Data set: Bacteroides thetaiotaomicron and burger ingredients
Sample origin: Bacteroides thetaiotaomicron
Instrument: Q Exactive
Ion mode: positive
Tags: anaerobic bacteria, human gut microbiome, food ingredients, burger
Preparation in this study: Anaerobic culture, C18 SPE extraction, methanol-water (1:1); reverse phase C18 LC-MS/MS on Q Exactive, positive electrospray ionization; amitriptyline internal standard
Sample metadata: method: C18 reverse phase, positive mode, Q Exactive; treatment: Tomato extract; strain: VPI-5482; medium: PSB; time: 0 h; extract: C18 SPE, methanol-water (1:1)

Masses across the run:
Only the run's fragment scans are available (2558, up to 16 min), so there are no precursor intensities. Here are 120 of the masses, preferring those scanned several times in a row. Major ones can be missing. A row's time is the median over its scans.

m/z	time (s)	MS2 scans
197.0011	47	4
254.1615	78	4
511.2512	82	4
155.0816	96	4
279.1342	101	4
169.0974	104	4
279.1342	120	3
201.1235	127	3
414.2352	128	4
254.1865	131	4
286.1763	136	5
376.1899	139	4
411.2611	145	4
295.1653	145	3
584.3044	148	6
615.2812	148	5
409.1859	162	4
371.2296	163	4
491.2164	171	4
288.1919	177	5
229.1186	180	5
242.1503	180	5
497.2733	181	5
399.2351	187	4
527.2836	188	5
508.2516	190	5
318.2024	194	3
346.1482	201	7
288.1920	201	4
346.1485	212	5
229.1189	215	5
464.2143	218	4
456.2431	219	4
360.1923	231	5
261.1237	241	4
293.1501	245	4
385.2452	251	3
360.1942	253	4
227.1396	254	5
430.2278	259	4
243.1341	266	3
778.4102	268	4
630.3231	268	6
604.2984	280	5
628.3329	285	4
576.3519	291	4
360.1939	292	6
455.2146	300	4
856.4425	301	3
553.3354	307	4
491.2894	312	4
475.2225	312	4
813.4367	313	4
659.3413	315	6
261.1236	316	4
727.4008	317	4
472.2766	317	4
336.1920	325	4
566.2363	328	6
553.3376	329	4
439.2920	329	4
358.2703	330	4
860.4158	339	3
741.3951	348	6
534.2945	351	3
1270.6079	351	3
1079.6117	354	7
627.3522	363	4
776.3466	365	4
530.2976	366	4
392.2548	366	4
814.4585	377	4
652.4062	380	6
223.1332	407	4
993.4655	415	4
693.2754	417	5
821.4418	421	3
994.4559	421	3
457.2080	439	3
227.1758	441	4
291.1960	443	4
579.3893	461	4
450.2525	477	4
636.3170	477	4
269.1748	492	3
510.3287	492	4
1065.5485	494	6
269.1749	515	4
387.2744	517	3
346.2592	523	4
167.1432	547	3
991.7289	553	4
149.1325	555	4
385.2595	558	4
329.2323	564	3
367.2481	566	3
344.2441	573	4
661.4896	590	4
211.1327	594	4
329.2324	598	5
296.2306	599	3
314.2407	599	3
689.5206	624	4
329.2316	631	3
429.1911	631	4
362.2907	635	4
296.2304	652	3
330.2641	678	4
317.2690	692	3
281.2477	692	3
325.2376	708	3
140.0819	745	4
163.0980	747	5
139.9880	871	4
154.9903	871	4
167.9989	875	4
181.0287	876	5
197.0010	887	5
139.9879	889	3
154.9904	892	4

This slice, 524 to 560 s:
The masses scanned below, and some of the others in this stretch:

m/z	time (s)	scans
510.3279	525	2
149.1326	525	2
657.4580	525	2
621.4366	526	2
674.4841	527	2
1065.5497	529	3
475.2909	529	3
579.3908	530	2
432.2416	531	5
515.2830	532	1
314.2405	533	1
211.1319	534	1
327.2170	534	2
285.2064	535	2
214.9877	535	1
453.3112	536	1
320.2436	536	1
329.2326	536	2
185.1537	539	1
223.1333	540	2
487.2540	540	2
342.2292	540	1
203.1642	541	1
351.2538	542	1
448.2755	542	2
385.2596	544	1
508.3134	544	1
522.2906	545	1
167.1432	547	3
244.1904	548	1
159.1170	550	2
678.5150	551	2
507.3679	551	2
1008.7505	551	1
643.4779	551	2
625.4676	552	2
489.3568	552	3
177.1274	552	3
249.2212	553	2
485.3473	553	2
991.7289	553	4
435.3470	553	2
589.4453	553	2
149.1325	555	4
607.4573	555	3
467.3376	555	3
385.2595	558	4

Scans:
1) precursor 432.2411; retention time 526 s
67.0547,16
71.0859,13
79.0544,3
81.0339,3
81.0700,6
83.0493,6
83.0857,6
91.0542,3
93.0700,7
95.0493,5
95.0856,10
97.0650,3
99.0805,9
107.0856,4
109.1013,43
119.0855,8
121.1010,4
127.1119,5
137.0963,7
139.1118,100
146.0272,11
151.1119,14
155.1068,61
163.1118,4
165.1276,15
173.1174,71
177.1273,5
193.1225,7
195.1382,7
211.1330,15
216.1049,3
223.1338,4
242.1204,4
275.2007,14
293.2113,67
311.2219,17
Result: Tentative composition C21H38NO6S+. This ion alone may not settle the call. (p = 0.80)

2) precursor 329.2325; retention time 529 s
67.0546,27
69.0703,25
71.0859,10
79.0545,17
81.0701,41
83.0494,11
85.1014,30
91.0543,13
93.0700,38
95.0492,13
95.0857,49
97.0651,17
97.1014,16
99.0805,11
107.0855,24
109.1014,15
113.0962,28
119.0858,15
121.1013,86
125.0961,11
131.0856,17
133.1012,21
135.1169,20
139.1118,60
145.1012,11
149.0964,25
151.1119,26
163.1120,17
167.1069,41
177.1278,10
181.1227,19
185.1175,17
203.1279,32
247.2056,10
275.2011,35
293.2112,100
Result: Fragment formulas: 293.2112 C18H29O3+, 139.1118 C9H15O+, 121.1013 C9H13+. Tentatively the lipid FA 18:1;O4 (C18H34O6, [M+H-H2O]+). (p = 0.59)

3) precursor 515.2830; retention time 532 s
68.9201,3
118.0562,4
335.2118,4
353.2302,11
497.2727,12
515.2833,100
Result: Fragment formulas: 497.2727 C24H42NaO9+, 353.2302 C18H34NaO5+. Tentative composition C24H44NaO10+. (p = 0.60)

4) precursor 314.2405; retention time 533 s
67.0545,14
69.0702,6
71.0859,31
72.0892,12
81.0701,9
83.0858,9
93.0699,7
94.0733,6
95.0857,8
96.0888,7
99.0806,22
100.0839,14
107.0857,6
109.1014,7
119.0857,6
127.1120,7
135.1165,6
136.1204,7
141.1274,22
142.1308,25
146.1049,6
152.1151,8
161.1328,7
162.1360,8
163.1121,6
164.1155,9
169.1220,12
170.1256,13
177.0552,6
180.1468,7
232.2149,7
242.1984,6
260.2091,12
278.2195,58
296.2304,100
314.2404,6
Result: Ion formula C18H33O4+; adduct and structure open. The selected precursor is its M+1 isotope peak.

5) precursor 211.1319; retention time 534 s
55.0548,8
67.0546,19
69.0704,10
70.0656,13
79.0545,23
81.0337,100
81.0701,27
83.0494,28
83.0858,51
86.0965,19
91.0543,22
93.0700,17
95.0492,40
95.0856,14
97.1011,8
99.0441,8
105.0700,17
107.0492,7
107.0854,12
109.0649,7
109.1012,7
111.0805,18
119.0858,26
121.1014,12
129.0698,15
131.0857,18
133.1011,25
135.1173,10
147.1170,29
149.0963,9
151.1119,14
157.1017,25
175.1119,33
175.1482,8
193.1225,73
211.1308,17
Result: Precursor loses H2O to 193.1225, 2 H2O to 175.1119, C2H4O2 to 151.1119, CH2O2 + H2O to 147.1170. Low-mass fragments fit 147.1170 C11H15+, 95.0492 C6H7O+, 83.0858 C6H11+, 83.0494 C5H7O+, 81.0337 C5H5O+.

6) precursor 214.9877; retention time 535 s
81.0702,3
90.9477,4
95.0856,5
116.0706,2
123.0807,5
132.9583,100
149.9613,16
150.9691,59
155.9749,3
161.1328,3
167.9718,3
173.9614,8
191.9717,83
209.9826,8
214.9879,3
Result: Reads as inorganic or metal-containing ion. (p = 0.80)

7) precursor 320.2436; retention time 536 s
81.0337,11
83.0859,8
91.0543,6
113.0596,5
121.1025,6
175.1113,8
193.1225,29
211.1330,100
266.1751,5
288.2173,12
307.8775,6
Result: Ion formula C16H34NO5+; adduct and structure open. This scan alone may not settle the call. Much of the strong signal is not assigned to this ion.

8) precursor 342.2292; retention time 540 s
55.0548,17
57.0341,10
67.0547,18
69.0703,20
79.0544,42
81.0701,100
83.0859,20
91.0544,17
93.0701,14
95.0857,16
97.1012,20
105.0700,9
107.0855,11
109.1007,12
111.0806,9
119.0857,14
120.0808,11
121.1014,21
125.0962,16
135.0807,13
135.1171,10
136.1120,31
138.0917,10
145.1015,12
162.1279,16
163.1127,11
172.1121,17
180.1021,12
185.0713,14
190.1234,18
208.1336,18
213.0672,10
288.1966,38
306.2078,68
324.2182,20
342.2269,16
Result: Tentative composition C18H32NO5+. (p = 0.74)

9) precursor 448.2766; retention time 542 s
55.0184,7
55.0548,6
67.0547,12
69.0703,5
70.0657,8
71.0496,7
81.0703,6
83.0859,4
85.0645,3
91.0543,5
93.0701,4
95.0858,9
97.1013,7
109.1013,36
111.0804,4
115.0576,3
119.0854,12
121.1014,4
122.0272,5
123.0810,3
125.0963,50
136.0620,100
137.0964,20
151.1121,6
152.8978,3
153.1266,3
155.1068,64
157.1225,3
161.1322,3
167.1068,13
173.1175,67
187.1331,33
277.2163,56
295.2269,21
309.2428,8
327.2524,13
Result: Candidate ion formulas, none certain: C19H38N5O7+ 0.17. Low-mass fragments fit 173.1175 C9H17O3+, 155.1068 C9H15O2+, 136.0620 C5H6N5+, 125.0963 C8H13O+, 109.1013 C8H13+. Possible markers: 136.0620 (protonated adenine).

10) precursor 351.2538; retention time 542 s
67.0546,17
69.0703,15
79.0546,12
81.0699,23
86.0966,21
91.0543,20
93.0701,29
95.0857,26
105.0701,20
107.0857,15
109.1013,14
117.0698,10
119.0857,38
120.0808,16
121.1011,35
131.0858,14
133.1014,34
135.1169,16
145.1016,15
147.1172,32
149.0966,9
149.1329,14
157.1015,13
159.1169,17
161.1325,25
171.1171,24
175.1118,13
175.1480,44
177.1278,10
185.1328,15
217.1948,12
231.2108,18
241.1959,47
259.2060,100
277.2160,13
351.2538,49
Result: Low-mass fragments fit 147.1172 C11H15+, 133.1014 C10H13+, 121.1011 C9H13+, 119.0857 C9H11+, 93.0701 C7H9+.

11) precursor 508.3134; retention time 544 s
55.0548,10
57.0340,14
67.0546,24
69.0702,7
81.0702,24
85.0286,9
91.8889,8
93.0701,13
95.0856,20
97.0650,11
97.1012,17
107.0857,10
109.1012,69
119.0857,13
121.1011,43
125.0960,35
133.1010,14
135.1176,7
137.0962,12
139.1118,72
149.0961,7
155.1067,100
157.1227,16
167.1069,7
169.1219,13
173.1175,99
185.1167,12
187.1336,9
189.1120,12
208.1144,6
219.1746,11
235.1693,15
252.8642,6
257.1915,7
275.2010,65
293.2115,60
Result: Peaks explained: 275.2010 C18H27O2+, 173.1175 C9H17O3+, 155.1067 C9H15O2+, 139.1118 C9H15O+, 121.1011 C9H13+, 109.1012 C8H13+. Tentative composition C24H46NO10+. (p = 0.74)

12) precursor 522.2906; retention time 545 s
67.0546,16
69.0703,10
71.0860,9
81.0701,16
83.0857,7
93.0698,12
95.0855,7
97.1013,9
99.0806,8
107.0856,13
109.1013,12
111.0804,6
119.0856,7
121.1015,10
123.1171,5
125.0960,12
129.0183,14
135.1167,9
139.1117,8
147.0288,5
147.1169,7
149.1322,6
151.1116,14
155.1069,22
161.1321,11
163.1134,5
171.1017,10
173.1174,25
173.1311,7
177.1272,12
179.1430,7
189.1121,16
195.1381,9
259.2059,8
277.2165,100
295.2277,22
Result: Candidate ion formulas, none certain: C24H44NO11+ 0.86; C28H44NO6S+ 0.11. Top candidate: [M+NH4]+ of C24H40O11. Low-mass fragments fit 173.1174 C9H17O3+, 155.1069 C9H15O2+, 107.0856 C8H11+, 81.0701 C6H9+, 67.0546 C5H7+.

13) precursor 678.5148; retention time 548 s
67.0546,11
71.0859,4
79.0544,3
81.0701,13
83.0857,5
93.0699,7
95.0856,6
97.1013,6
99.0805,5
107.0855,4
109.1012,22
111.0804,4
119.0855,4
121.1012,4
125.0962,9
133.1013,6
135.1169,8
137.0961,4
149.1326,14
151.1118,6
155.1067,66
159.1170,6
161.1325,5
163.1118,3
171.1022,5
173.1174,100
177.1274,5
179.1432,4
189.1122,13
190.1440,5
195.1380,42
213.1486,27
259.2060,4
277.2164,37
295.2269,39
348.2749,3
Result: Ion C36H72NO10+, likely [M+NH4]+ of C36H68O10; structure open. (p = 0.75)

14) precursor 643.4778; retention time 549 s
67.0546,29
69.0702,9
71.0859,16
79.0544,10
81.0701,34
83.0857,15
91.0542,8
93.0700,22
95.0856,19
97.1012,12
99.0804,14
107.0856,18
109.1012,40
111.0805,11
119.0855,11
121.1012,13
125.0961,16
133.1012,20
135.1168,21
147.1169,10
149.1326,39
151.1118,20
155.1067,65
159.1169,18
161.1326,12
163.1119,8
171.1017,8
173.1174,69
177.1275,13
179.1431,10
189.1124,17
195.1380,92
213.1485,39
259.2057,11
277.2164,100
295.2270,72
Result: Comes out with scan 13, and together they fit one molecule, C36H68O10, as [M+NH4]+ there and [M+H-H2O]+ here. The ion is then C36H67O9+.

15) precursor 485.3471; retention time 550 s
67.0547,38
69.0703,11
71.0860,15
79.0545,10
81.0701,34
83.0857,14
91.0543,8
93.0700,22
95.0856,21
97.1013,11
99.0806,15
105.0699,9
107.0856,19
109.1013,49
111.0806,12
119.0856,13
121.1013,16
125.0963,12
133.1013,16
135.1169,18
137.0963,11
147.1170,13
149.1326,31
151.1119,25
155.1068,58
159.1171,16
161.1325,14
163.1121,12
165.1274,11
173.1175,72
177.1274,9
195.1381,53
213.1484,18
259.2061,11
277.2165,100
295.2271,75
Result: Candidate ion formulas, none certain: C27H49O7+ 0.83. Top candidate: [M+H]+ of C27H48O7. Low-mass fragments fit 173.1175 C9H17O3+, 155.1068 C9H15O2+, 109.1013 C8H13+, 81.0701 C6H9+, 67.0547 C5H7+.

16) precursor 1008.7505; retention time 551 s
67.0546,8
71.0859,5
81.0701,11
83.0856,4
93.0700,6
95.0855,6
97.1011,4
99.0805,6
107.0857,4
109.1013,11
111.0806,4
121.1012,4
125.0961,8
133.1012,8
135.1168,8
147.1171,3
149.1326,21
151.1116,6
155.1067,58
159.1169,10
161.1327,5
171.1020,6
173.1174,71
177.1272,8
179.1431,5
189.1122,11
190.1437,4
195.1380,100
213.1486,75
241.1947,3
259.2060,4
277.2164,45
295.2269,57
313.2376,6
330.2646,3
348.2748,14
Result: Low-mass fragments fit 173.1174 C9H17O3+, 155.1067 C9H15O2+, 149.1326 C11H17+, 109.1013 C8H13+, 81.0701 C6H9+.

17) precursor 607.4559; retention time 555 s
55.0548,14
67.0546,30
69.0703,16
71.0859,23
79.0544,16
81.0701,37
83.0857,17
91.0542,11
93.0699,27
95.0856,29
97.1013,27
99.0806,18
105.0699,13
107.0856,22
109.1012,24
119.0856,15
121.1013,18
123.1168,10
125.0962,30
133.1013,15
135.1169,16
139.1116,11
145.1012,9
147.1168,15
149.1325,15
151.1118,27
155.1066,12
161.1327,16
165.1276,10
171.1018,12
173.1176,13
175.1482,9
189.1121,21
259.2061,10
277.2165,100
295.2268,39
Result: Tentative composition C36H63O7+. This ion alone may not settle the call. (p = 0.67)

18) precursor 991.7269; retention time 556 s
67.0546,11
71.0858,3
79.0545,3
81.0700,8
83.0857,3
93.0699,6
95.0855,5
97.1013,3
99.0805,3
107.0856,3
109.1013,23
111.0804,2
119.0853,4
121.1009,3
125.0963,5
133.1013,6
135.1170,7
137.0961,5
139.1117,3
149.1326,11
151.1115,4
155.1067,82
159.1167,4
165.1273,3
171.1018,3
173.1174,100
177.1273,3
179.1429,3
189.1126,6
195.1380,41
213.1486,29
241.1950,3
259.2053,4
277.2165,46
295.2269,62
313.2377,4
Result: Low-mass fragments fit 173.1174 C9H17O3+, 155.1067 C9H15O2+, 149.1326 C11H17+, 109.1013 C8H13+, 67.0546 C5H7+.

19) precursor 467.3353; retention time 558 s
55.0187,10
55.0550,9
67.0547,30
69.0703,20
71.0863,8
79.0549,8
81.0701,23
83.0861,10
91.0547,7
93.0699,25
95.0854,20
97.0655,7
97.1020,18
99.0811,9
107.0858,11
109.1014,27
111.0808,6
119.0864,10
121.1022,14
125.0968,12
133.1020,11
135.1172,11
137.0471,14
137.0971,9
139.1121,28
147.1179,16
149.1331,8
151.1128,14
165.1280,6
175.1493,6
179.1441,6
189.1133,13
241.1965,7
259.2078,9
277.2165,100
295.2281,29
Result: Assigned product ions: 295.2281 C18H31O3+, 277.2165 C18H29O2+, 67.0547 C5H7+. Tentative composition C27H47O6+. (p = 0.60)

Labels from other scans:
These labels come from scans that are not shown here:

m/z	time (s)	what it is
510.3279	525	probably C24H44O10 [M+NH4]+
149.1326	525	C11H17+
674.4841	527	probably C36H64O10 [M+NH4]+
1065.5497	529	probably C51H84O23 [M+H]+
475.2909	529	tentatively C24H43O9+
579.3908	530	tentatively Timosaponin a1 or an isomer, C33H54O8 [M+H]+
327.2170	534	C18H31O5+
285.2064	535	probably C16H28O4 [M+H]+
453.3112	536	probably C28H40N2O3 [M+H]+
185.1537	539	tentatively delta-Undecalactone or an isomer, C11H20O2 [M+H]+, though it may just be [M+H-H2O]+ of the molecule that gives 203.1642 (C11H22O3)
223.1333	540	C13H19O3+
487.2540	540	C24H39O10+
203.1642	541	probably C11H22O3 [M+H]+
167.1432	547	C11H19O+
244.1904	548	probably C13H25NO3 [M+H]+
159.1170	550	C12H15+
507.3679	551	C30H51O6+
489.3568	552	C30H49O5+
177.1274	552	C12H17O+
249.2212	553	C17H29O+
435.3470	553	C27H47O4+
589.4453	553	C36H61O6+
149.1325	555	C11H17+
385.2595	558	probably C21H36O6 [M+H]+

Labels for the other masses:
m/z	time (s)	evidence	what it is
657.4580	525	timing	probably [M+H]+ of the molecule that gives 674.4841 (C36H64O10)
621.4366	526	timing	probably [M+H-2H2O]+ of the molecule that gives 674.4841 (C36H64O10)
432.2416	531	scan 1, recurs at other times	tentatively C21H38NO6S+ (perhaps background, or a peak's tail)
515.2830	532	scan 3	tentatively C24H44NaO10+
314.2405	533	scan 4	perhaps an isotope peak of C18H33O4+
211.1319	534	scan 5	not assigned
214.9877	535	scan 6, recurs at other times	probably an inorganic or metal-containing ion (perhaps background, or a peak's tail)
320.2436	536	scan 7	probably C16H34NO5+ (the spectrum may be mixed)
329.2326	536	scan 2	tentatively FA 18:1;O4, C18H34O6 [M+H-H2O]+
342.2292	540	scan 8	tentatively C18H32NO5+
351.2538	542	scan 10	not assigned
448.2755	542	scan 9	not assigned
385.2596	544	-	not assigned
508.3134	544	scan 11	tentatively C24H46NO10+
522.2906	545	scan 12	not assigned
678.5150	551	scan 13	probably C36H68O10 [M+NH4]+
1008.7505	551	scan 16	not assigned
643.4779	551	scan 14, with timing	probably [M+H-H2O]+ of the molecule that gives 678.5150 (C36H68O10)
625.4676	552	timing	probably [M+H-2H2O]+ of the molecule that gives 678.5150 (C36H68O10)
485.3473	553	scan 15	not assigned
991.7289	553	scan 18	not assigned
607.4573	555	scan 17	tentatively C36H63O7+
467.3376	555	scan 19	tentatively C27H47O6+

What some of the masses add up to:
- At 527 s, 3 masses probably come from one molecule, C36H64O10: 674.4841 [M+NH4]+, 657.4580 [M+H]+ and 621.4366 [M+H-2H2O]+.
- At 551 s, 3 masses probably come from one molecule, C36H68O10: 678.5150 [M+NH4]+, 643.4779 [M+H-H2O]+ and 625.4676 [M+H-2H2O]+.